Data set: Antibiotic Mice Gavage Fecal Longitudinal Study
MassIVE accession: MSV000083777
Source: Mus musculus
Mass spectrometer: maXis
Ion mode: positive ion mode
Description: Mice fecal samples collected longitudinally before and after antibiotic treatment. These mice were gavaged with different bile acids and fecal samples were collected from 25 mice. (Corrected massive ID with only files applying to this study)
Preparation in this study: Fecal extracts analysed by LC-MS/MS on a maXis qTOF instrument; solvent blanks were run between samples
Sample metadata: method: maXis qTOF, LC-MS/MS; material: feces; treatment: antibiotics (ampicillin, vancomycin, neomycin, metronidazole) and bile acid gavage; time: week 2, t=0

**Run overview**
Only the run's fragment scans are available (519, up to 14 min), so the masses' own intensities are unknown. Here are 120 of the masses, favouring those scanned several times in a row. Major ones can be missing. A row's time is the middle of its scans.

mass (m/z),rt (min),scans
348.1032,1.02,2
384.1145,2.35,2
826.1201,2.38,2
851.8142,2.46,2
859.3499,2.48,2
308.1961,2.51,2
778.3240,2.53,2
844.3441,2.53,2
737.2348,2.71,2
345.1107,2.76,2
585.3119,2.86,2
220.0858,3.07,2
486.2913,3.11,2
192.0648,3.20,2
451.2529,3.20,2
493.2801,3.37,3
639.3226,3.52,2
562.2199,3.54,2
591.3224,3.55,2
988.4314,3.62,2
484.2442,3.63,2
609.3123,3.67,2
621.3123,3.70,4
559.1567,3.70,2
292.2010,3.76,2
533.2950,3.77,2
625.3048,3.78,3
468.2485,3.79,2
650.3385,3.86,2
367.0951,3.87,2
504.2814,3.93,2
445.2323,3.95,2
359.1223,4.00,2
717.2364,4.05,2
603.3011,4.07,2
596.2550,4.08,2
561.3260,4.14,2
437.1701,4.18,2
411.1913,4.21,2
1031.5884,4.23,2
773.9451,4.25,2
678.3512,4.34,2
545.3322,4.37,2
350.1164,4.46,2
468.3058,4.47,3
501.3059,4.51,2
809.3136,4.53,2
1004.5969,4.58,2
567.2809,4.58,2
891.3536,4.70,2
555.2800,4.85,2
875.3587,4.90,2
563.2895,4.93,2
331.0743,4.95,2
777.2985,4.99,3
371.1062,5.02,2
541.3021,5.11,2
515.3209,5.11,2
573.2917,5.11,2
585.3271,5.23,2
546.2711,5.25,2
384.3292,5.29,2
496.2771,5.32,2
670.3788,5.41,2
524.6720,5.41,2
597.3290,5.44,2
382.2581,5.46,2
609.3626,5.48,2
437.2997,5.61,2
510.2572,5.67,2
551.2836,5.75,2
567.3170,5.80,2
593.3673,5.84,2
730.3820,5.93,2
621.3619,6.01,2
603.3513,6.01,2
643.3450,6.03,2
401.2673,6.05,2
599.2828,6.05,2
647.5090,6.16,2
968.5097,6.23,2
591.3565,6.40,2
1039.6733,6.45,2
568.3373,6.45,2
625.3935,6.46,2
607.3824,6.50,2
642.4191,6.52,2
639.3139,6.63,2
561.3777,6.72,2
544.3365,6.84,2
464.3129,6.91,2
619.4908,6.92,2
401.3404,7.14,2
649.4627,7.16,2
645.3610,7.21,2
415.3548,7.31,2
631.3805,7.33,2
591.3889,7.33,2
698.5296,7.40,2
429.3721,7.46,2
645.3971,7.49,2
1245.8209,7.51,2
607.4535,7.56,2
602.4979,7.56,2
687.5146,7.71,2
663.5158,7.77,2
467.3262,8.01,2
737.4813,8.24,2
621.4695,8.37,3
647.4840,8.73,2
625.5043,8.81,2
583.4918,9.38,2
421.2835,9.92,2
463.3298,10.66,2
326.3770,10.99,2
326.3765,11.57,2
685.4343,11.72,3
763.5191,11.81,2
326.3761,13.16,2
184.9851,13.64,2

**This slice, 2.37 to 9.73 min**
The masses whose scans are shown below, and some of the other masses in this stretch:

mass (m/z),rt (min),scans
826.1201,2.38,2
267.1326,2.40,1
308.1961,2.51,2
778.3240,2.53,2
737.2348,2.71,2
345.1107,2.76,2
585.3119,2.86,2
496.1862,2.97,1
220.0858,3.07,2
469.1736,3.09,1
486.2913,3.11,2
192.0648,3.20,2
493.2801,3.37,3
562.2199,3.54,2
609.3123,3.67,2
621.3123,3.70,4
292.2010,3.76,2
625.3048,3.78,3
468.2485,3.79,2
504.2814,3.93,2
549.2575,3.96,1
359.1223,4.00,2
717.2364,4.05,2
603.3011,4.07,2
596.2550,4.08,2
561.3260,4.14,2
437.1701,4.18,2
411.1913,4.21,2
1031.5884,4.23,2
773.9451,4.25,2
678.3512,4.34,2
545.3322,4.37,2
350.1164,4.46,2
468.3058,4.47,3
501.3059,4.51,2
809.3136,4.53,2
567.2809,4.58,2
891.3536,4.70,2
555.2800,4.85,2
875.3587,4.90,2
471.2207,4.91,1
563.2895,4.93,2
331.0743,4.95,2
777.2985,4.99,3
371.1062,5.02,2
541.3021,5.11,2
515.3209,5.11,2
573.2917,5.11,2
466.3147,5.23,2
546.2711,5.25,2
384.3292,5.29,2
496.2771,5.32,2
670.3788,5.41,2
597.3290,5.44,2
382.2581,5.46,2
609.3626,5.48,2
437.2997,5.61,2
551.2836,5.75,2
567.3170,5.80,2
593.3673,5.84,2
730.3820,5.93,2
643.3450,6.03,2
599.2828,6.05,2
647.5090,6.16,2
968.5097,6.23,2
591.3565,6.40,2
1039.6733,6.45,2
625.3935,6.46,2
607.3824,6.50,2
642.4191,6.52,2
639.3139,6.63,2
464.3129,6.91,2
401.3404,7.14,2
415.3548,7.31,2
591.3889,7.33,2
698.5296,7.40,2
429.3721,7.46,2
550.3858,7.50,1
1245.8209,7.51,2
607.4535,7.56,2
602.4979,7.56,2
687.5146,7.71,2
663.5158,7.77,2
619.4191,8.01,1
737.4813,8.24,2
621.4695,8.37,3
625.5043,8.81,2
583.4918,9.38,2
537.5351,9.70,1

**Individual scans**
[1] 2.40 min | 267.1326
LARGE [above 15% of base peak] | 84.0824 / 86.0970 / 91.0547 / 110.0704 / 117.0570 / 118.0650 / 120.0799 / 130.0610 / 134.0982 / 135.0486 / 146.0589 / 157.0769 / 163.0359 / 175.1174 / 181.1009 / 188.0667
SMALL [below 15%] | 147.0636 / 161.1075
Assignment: Tentative composition C11H20N2NaO4+. The call may need more than this one scan.
Assigned peaks: 163.0359: C7H8NaO3+; 161.1075: C10H13N2+; 146.0589: C9H8NO+; 120.0799: C8H10N+; 118.0650: C8H8N+; 117.0570: C8H7N+•; 91.0547: C7H7+; 86.0970: C5H12N+

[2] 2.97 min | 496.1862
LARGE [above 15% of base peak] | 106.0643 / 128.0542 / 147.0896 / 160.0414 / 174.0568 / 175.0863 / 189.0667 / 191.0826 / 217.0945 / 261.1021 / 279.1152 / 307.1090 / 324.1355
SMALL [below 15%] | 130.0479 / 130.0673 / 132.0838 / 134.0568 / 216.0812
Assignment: Low-mass fragments fit 106.0643 C7H8N+. No formula scored well. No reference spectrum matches.

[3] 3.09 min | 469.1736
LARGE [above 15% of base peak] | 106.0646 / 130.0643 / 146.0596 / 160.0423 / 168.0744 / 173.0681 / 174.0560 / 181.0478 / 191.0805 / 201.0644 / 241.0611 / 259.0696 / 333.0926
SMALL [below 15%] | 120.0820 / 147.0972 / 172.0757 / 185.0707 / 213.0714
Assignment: Low-mass fragments fit 130.0643 C9H8N+, 106.0646 C7H8N+. Possible markers: 130.0643 (indole methylene). No formula scored well. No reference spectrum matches.

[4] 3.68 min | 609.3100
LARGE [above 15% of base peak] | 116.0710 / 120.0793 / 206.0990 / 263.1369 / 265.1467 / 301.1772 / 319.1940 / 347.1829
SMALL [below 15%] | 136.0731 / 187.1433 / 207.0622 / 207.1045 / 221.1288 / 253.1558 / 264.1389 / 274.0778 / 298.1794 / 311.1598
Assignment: Likely formula C29H44N4O10 ([M+H]+, ion C29H45N4O10+). This scan alone may not settle the call.
Assigned peaks: 319.1940: C22H25NO+•; 311.1598: C15H23N2O5+; 298.1794: C19H24NO2+; 274.0778: C7H16NO10+; 265.1467: C18H19NO+•; 263.1369: C14H19N2O3+; 253.1558: C13H21N2O3+; 221.1288: C12H17N2O2+; 207.0622: C6H11N2O6+; 187.1433: C9H19N2O2+; 116.0710: C5H10NO2+

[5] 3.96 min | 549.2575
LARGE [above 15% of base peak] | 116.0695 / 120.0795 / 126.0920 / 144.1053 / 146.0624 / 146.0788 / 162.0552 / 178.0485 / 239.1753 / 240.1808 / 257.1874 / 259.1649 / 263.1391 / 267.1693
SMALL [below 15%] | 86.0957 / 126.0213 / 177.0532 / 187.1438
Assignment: Low-mass fragments fit 126.0920 C7H12NO+, 116.0695 C5H10NO2+, 86.0957 C5H12N+. No formula scored well. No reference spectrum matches.

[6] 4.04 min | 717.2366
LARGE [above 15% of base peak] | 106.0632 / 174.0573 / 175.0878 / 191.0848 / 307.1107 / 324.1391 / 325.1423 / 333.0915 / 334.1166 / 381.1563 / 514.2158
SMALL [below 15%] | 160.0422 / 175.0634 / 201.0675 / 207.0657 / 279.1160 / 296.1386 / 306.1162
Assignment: Likely formula C32H40N6O9S2 ([M+H]+, ion C32H41N6O9S2+). Class: Carboxylic acids and derivatives.
Assigned peaks: 174.0573: C7H12NO2S+; 160.0422: C6H10NO2S+
Structure candidates for C32H40N6O9S2 [M+H]+, most likely first: CC1(C)SC(CN(C(=O)O)C(=O)C(NC(=O)C(NC(=O)C(N)c2ccccc2)C2NC(C(=O)O)C(C)(C)S2)c2ccccc2)NC1C(=O)O (0.40); CC1(C)SC(C(NC(=O)C(NC(=O)C(NC(=O)C(N)c2ccccc2)C2NC(C(=O)O)C(C)(C)S2)c2ccccc2)C(=O)O)NC1C(=O)O (0.16); other (0.44)

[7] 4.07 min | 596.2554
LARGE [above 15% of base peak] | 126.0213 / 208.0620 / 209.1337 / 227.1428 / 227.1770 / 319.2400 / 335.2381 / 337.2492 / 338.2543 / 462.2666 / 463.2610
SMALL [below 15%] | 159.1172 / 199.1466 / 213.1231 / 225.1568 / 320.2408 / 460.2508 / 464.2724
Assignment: The ion is C26H46NO10S2+.
Assigned peaks: 319.2400: C24H31+; 227.1428: C16H19O+; 208.0620: C7H14NO4S+; 199.1466: C15H19+; 159.1172: C12H15+; 126.0213: C2H8NO3S+

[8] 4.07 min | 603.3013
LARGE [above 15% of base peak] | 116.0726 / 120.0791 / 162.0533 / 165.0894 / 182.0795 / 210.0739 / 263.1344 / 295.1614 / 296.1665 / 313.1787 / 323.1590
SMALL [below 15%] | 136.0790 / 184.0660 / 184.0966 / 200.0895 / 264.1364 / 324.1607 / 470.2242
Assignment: Tentative composition C30H43N4O9+.
Assigned peaks: 470.2242: C22H34N2O9+•; 323.1590: C16H23N2O5+; 313.1787: C20H25O3+; 295.1614: C10H23N4O6+; 263.1344: C9H19N4O5+; 184.0966: C9H14NO3+; 165.0894: C8H11N3O+•; 162.0533: C7H6N4O+•

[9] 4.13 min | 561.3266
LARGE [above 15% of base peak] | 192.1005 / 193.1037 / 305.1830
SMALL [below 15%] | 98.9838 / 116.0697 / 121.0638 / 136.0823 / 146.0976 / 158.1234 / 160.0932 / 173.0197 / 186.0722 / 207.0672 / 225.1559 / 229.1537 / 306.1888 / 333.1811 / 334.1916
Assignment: Likely formula C29H44N4O7 ([M+H]+, ion C29H45N4O7+).
Assigned peaks: 333.1811: C18H25N2O4+; 229.1537: C11H21N2O3+; 225.1559: C7H21N4O4+; 192.1005: C11H14NO2+; 186.0722: C3H12N3O6+; 173.0197: C5H5N2O5+; 121.0638: C8H9O+; 116.0697: C5H10NO2+

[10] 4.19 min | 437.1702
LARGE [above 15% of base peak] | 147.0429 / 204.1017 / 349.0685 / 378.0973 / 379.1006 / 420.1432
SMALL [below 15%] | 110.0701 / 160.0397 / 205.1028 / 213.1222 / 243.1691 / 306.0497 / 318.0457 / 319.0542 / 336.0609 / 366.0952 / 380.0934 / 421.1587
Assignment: Tentative composition C24H25N2O6+. The call may need more than this one scan.
Assigned peaks: 420.1432: C24H22NO6+; 378.0973: C21H16NO6+; 366.0952: C20H16NO6+; 349.0685: C20H13O6+; 306.0497: C18H10O5+•; 213.1222: C10H17N2O3+; 204.1017: C12H14NO2+; 160.0397: C9H6NO2+; 147.0429: C9H7O2+

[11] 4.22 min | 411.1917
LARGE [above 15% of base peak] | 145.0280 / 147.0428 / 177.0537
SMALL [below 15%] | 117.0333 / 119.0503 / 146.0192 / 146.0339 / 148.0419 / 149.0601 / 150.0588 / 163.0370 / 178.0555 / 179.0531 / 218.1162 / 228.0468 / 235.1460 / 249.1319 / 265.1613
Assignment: [M+H]+ of C23H26N2O5, probably COc1cc(C=CC(=O)NCCCCNC(=O)C=Cc2ccc(O)cc2)ccc1O. Class: Cinnamic acids and derivatives.
Assigned peaks: 177.0537: C10H9O3+ feruloyl acylium; 149.0601: C9H9O2+; 147.0428: C9H7O2+ coumaroyl acylium; 145.0280: C9H5O2+; 117.0333: C8H5O+
Structure candidates for C23H26N2O5 [M+H]+, most likely first: COc1cc(C=CC(=O)NCCCCNC(=O)C=Cc2ccc(O)cc2)ccc1O (0.77); other (0.23)

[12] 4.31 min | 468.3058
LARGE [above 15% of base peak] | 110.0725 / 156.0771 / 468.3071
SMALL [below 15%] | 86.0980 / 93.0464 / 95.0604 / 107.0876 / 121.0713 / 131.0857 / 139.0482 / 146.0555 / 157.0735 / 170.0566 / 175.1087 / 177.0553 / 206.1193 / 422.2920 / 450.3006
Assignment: Tentative composition C24H42N3O6+.
Assigned peaks: 468.3071: precursor; 177.0553: C10H9O3+; 156.0771: C6H10N3O2+; 146.0555: C4H8N3O3+; 131.0857: C10H11+; 95.0604: C5H7N2+
Structure candidates for C24H41N3O6 [M+H]+, most likely first: CCCCCCCCC1OOC(CCCCCCCC(=O)NC(Cc2cnc[nH]2)C(=O)O)O1 (in silico) (0.10); other (0.90)

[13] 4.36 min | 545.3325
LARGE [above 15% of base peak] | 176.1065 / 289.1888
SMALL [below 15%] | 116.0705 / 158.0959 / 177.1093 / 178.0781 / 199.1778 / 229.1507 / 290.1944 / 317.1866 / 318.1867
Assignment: Likely formula C29H44N4O6 ([M+H]+, ion C29H45N4O6+).
Assigned peaks: 317.1866: C18H25N2O3+; 289.1888: C17H25N2O2+; 176.1065: C11H14NO+; 116.0705: C5H10NO2+

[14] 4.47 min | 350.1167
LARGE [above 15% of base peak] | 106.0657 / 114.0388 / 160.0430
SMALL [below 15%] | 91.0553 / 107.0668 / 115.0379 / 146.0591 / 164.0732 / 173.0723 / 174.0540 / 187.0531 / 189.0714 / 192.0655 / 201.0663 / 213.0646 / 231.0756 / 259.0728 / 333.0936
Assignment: [M+H]+ of C16H19N3O4S; probably Ampicillin, CC1(C)SC2C(NC(=O)C(N)c3ccccc3)C(=O)N2C1C(=O)O or a near isomer. Class: Lactams.
Assigned peaks: 259.0728: C10H15N2O4S+; 231.0756: C12H11N2O3+; 213.0646: C12H9N2O2+; 201.0663: C11H9N2O2+; 192.0655: C10H10NO3+; 174.0540: C10H8NO2+; 164.0732: C6H14NO2S+; 160.0430: C6H10NO2S+; 146.0591: C9H8NO+; 115.0379: C5H7O3+; 106.0657: C7H8N+

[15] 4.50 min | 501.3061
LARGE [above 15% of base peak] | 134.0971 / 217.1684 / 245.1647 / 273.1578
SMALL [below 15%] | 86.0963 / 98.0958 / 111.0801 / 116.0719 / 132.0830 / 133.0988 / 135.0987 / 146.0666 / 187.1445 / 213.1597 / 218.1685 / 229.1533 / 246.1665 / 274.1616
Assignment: Likely formula C27H40N4O5 ([M+H]+, ion C27H41N4O5+). This scan alone may not settle the call.
Assigned peaks: 273.1578: C16H21N2O2+; 245.1647: C15H21N2O+; 229.1533: C11H21N2O3+; 217.1684: C14H21N2+; 213.1597: C11H21N2O2+; 187.1445: C9H19N2O2+; 134.0971: C9H12N+; 111.0801: C7H11O+; 98.0958: C6H12N+; 86.0963: C5H12N+

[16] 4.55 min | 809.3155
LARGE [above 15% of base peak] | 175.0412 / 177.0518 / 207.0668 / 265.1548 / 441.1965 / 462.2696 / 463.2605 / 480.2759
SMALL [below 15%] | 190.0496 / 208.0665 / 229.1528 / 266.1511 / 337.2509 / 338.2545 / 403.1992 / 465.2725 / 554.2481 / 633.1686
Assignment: Tentative composition C41H49N2O15+. This scan alone may not settle the call.
Assigned peaks: 633.1686: C32H29N2O12+; 465.2725: C28H37N2O4+; 403.1992: C25H27N2O3+; 338.2545: C16H36NO6+; 337.2509: C24H33O+; 266.1511: C15H22O4+•; 265.1548: C14H21N2O3+; 229.1528: C11H21N2O3+; 207.0668: C14H9NO+•; 190.0496: C10H8NO3+

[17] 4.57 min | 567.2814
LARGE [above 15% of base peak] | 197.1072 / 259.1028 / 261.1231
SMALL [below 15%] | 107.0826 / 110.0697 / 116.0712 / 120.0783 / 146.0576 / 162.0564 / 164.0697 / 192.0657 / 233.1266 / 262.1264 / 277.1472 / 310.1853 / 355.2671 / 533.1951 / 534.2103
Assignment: Low-mass fragments fit 116.0712 C5H10NO2+. No formula scored well. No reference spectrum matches.

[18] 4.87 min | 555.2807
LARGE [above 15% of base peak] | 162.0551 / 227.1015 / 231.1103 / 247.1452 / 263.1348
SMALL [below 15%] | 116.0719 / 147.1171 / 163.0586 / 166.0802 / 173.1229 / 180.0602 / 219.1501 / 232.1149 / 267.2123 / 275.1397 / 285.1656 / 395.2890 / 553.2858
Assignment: Likely formula C29H38N4O7 ([M+H]+, ion C29H39N4O7+). This scan alone may not settle the call.
Assigned peaks: 285.1656: C10H25N2O7+; 275.1397: C15H19N2O3+; 263.1348: C9H19N4O5+; 247.1452: C14H19N2O2+; 227.1015: C10H15N2O4+; 219.1501: C13H19N2O+; 180.0602: C4H10N3O5+; 162.0551: C9H8NO2+; 147.1171: C11H15+
Structure candidates for C29H38N4O7 [M+H]+, most likely first: CC(C)CC(N)C(=O)NC(C(=O)NC(Cc1ccccc1)C(=O)N1CCCC1C(=O)O)C(O)c1ccc(O)cc1 (in silico) (0.11); other (0.89)

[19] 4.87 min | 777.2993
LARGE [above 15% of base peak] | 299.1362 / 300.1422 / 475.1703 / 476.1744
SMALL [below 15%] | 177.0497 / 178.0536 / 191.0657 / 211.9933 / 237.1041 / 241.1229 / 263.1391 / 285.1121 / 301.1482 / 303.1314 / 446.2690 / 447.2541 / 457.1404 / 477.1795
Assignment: Tentative composition C39H45N4O13+.
Assigned peaks: 475.1703: C23H27N2O9+; 263.1391: C14H19N2O3+; 241.1229: C16H17O2+; 191.0657: C6H11N2O5+; 177.0497: C5H9N2O5+

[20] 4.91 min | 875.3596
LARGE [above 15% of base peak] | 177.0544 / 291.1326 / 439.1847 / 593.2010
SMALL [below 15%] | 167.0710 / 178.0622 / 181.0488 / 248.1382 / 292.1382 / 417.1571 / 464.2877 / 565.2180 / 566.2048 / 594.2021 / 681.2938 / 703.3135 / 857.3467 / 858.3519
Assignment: Tentative composition C46H55N2O15+.
Assigned peaks: 857.3467: C46H53N2O14+; 593.2010: C32H33O11+; 439.1847: C24H27N2O6+; 291.1326: C15H19N2O4+; 181.0488: C9H9O4+; 177.0544: C10H9O3+; 167.0710: C9H11O3+

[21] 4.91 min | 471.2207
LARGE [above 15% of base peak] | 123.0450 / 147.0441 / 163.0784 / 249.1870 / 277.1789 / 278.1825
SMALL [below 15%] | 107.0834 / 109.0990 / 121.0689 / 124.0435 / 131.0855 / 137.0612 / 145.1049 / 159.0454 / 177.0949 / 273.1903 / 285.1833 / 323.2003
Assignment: Tentative composition C23H35O10+.

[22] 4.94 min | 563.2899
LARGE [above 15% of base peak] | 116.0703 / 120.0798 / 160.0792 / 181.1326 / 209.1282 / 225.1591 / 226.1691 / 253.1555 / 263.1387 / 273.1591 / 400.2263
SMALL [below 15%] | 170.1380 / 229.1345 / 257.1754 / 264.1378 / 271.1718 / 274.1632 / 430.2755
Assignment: Tentative composition C28H43N4O6S+.
Assigned peaks: 273.1591: C16H21N2O2+; 271.1718: C15H27O2S+; 263.1387: C14H19N2O3+; 253.1555: C13H21N2O3+; 229.1345: C14H17N2O+; 225.1591: C12H21N2O2+; 209.1282: C11H17N2O2+; 181.1326: C10H17N2O+; 160.0792: C7H14NOS+; 120.0798: C8H10N+; 116.0703: C5H10NO2+

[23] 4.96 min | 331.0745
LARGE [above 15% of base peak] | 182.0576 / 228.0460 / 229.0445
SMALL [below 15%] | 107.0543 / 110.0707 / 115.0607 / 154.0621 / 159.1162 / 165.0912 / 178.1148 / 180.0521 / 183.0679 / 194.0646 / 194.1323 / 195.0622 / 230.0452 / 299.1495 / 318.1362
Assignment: Tentative composition C16H15N2O4S+.
Assigned peaks: 228.0460: C13H10NOS+; 182.0576: C9H10O4+•

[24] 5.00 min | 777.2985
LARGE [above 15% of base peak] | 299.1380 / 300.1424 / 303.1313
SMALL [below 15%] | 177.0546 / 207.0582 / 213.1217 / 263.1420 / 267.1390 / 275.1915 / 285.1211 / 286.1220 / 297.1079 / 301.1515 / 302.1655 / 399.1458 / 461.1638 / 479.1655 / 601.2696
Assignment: Likely formula C39H44N4O13 ([M+H]+, ion C39H45N4O13+). This scan alone may not settle the call.
Assigned peaks: 479.1655: C22H27N2O10+; 299.1380: C17H19N2O3+; 285.1211: C16H17N2O3+; 263.1420: C19H19O+; 213.1217: C10H17N2O3+; 177.0546: C10H9O3+

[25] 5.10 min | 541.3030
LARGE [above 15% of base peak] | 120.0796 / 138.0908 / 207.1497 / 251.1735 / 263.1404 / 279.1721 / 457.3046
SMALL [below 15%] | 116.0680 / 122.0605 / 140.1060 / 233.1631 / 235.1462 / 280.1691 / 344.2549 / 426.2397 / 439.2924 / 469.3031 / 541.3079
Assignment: Tentative composition C29H41N4O6+. This scan alone may not settle the call.
Assigned peaks: 457.3046: C27H41N2O4+; 426.2397: C24H32N3O4+; 344.2549: C17H34N3O4+; 280.1691: C19H22NO+; 251.1735: C14H23N2O2+; 235.1462: C18H19+; 233.1631: C14H21N2O+; 207.1497: C12H19N2O+; 140.1060: C8H14NO+; 138.0908: C8H12NO+; 122.0605: C7H8NO+; 120.0796: C8H10N+

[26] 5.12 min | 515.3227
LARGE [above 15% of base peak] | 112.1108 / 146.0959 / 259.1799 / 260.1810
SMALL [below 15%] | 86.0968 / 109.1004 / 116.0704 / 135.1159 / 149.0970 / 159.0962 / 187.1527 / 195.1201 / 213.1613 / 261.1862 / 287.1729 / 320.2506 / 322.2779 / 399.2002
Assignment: Tentative composition C28H43N4O5+. This scan alone may not settle the call.
Assigned peaks: 399.2002: C21H27N4O4+; 259.1799: C16H23N2O+; 146.0959: C10H12N+; 135.1159: C10H15+; 116.0704: C5H10NO2+; 112.1108: C7H14N+; 109.1004: C8H13+; 86.0968: C5H12N+

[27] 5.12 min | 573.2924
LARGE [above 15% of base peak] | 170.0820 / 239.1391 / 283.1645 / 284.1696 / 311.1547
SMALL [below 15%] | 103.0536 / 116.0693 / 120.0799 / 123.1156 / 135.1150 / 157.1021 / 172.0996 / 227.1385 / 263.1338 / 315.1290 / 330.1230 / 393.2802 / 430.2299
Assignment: Tentative composition C29H41N4O8+. This scan alone may not settle the call.
Assigned peaks: 393.2802: C27H37O2+; 315.1290: C12H19N4O6+; 283.1645: C14H23N2O4+; 263.1338: C9H19N4O5+; 239.1391: C12H19N2O3+; 227.1385: C11H19N2O3+; 170.0820: C8H12NO3+; 123.1156: C9H15+; 120.0799: C8H10N+; 103.0536: C8H7+

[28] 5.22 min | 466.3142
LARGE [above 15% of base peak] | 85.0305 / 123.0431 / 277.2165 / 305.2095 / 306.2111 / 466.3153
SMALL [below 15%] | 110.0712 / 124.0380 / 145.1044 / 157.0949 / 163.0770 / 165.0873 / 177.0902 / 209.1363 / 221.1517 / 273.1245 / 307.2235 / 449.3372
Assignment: Tentative composition C26H44NO6+.
Assigned peaks: 466.3153: precursor; 305.2095: C19H29O3+; 277.2165: C18H29O2+; 221.1517: C14H21O2+; 177.0902: C11H13O2+; 124.0380: C6H6NO2+; 123.0431: C7H7O2+

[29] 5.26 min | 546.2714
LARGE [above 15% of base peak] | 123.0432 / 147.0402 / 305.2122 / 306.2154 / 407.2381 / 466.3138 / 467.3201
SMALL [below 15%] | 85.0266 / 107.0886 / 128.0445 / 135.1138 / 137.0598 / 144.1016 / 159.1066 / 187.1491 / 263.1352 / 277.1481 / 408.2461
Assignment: Likely formula C26H43NO9S ([M+H]+, ion C26H44NO9S+).
Assigned peaks: 466.3138: C26H44NO6+; 144.1016: C7H14NO2+; 137.0598: C8H9O2+; 123.0432: C7H7O2+
Structure candidates for C26H43NO9S [M+H]+, most likely first: C[N+](C)(C)CC(CC(=O)[O-])OC(=O)CCCCCCCCCCCCc1cc(O)cc(OS(=O)(=O)O)c1 (in silico) (0.22); other (0.78)

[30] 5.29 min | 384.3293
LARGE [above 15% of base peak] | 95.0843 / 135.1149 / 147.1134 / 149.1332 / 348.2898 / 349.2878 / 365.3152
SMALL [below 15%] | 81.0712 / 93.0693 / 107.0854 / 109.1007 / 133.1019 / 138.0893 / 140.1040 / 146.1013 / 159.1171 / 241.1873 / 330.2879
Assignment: Low-mass fragments fit 159.1171 C12H15+, 149.1332 C11H17+, 133.1019 C10H13+, 109.1007 C8H13+, 107.0854 C8H11+, 93.0693 C7H9+. No formula scored well. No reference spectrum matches.

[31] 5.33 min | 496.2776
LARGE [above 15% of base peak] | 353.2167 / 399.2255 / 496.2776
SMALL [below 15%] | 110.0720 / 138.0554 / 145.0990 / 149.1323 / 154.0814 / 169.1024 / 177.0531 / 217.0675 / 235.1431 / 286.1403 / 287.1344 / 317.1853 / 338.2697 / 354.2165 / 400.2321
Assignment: Likely formula C26H39N3O5 ([M+Na]+, ion C26H39N3NaO5+). Another ion of the same compound would help confirm this.
Assigned peaks: 496.2776: precursor; 338.2697: C20H36NO3+; 287.1344: C14H20N2NaO3+; 235.1431: C13H19N2O2+; 154.0814: C3H12N3O4+; 149.1323: C11H17+; 138.0554: C7H8NO2+

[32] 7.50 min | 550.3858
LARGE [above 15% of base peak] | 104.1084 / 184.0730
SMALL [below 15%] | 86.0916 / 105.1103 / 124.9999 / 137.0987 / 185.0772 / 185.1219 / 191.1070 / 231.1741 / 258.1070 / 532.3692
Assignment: The ion is C28H57NO7P+. Class: Glycerophospholipids. This scan alone may not settle the call.
Assigned peaks: 184.0730: C5H15NO4P+; 124.9999: C2H6O4P+

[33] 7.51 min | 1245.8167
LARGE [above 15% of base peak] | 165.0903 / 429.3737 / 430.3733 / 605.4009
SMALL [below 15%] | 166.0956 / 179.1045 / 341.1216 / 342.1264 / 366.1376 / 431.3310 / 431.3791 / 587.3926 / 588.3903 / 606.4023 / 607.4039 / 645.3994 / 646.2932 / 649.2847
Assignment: Tentative composition C70H117O18+.
Assigned peaks: 429.3737: C29H49O2+; 165.0903: C10H13O2+

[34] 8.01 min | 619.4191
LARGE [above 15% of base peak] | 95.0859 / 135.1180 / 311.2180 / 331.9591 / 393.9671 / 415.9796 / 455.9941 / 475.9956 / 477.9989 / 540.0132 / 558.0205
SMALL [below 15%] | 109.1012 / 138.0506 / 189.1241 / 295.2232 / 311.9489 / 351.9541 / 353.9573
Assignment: Tentative composition C36H59O8+. Some main peaks are unassigned, so the spectrum may be mixed.

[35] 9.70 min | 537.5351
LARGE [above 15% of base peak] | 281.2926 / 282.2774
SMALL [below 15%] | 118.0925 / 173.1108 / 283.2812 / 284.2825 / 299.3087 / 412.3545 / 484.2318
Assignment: [M+H]+ of C34H68N2O2; a weak lead is N-[2-(hexadecanoylamino)ethyl]hexadecanamide, CCCCCCCCCCCCCCCC(=O)NCCNC(=O)CCCCCCCCCCCCCCC or something close to it. Class: Fatty Acyls.
Assigned peaks: 282.2774: C18H36NO+; 281.2926: C18H37N2+

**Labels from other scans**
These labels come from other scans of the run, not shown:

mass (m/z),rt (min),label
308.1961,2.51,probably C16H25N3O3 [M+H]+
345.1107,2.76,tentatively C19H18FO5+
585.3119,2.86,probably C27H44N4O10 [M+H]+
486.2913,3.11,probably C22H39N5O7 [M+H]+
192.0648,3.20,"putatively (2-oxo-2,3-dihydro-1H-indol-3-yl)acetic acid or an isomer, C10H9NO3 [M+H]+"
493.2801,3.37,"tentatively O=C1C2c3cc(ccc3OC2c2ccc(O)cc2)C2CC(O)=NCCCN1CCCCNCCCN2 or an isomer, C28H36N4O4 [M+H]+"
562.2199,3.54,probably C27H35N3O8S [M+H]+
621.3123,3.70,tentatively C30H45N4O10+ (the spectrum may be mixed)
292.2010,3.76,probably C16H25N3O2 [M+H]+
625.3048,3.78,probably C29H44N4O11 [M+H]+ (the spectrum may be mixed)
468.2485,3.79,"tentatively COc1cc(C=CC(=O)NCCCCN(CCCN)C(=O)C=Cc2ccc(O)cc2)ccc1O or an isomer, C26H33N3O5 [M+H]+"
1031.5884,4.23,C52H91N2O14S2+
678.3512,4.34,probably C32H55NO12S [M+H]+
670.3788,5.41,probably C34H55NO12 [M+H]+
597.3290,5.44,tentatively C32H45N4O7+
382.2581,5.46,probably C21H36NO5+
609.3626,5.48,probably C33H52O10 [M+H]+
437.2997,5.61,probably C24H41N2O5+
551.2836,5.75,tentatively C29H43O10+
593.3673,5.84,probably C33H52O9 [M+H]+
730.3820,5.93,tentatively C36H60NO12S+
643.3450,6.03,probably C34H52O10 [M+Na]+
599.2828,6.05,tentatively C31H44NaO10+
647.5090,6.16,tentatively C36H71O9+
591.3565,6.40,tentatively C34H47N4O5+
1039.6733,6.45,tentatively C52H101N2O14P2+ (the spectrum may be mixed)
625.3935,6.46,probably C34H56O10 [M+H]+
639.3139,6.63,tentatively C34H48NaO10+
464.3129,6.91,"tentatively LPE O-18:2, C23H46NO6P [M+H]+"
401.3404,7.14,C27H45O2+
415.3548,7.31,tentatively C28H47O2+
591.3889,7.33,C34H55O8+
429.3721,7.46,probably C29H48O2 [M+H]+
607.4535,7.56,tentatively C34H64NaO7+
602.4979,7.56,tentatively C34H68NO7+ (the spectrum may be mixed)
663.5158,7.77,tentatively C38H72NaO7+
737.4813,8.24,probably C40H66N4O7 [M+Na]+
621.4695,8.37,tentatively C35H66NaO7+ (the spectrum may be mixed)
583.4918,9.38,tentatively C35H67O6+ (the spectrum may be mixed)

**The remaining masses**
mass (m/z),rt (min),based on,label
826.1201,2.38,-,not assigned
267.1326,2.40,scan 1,tentatively C11H20N2NaO4+
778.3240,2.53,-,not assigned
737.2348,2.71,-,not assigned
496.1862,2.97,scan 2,not assigned
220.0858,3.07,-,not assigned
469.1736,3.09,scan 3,not assigned
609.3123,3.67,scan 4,probably C29H44N4O10 [M+H]+
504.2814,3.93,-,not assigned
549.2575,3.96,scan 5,not assigned
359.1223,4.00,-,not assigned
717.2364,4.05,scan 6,probably C32H40N6O9S2 [M+H]+
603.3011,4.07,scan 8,tentatively C30H43N4O9+
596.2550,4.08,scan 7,C26H46NO10S2+
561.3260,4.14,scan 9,probably C29H44N4O7 [M+H]+
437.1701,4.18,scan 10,tentatively C24H25N2O6+
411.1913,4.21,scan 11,"likely COc1cc(C=CC(=O)NCCCCNC(=O)C=Cc2ccc(O)cc2)ccc1O, C23H26N2O5 [M+H]+"
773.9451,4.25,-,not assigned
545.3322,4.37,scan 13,probably C29H44N4O6 [M+H]+
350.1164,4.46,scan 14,"likely Ampicillin or an isomer, C16H19N3O4S [M+H]+"
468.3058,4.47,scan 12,tentatively C24H42N3O6+
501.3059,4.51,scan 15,probably C27H40N4O5 [M+H]+
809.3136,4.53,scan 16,tentatively C41H49N2O15+
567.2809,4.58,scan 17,not assigned
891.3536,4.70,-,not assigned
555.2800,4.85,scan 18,probably C29H38N4O7 [M+H]+
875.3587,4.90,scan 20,tentatively C46H55N2O15+
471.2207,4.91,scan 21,tentatively C23H35O10+
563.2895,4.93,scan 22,tentatively C28H43N4O6S+
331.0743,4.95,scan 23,tentatively C16H15N2O4S+
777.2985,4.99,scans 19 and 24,probably C39H44N4O13 [M+H]+
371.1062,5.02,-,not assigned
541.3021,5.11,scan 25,tentatively C29H41N4O6+
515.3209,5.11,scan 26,tentatively C28H43N4O5+
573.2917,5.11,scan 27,tentatively C29H41N4O8+
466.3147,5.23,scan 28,tentatively C26H44NO6+
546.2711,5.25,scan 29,probably C26H43NO9S [M+H]+
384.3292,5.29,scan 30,not assigned
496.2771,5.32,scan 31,probably C26H39N3O5 [M+Na]+
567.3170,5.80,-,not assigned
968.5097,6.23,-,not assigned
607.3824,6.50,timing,probably [M+H-H2O]+ of the molecule that gives 625.3935 (C34H56O10)
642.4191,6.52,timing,probably [M+NH4]+ of the molecule that gives 625.3935 (C34H56O10)
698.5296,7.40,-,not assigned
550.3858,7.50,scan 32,probably C28H57NO7P+
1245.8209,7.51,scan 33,tentatively C70H117O18+
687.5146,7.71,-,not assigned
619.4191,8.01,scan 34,tentatively C36H59O8+ (the spectrum may be mixed)
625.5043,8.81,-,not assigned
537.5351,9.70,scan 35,"tentatively N-[2-(hexadecanoylamino)ethyl]hexadecanamide or an isomer, C34H68N2O2 [M+H]+, usually a lab contaminant"

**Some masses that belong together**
- At 6.46 min, 3 masses probably come from one molecule, C34H56O10: 625.3935 [M+H]+, 642.4191 [M+NH4]+ and 607.3824 [M+H-H2O]+.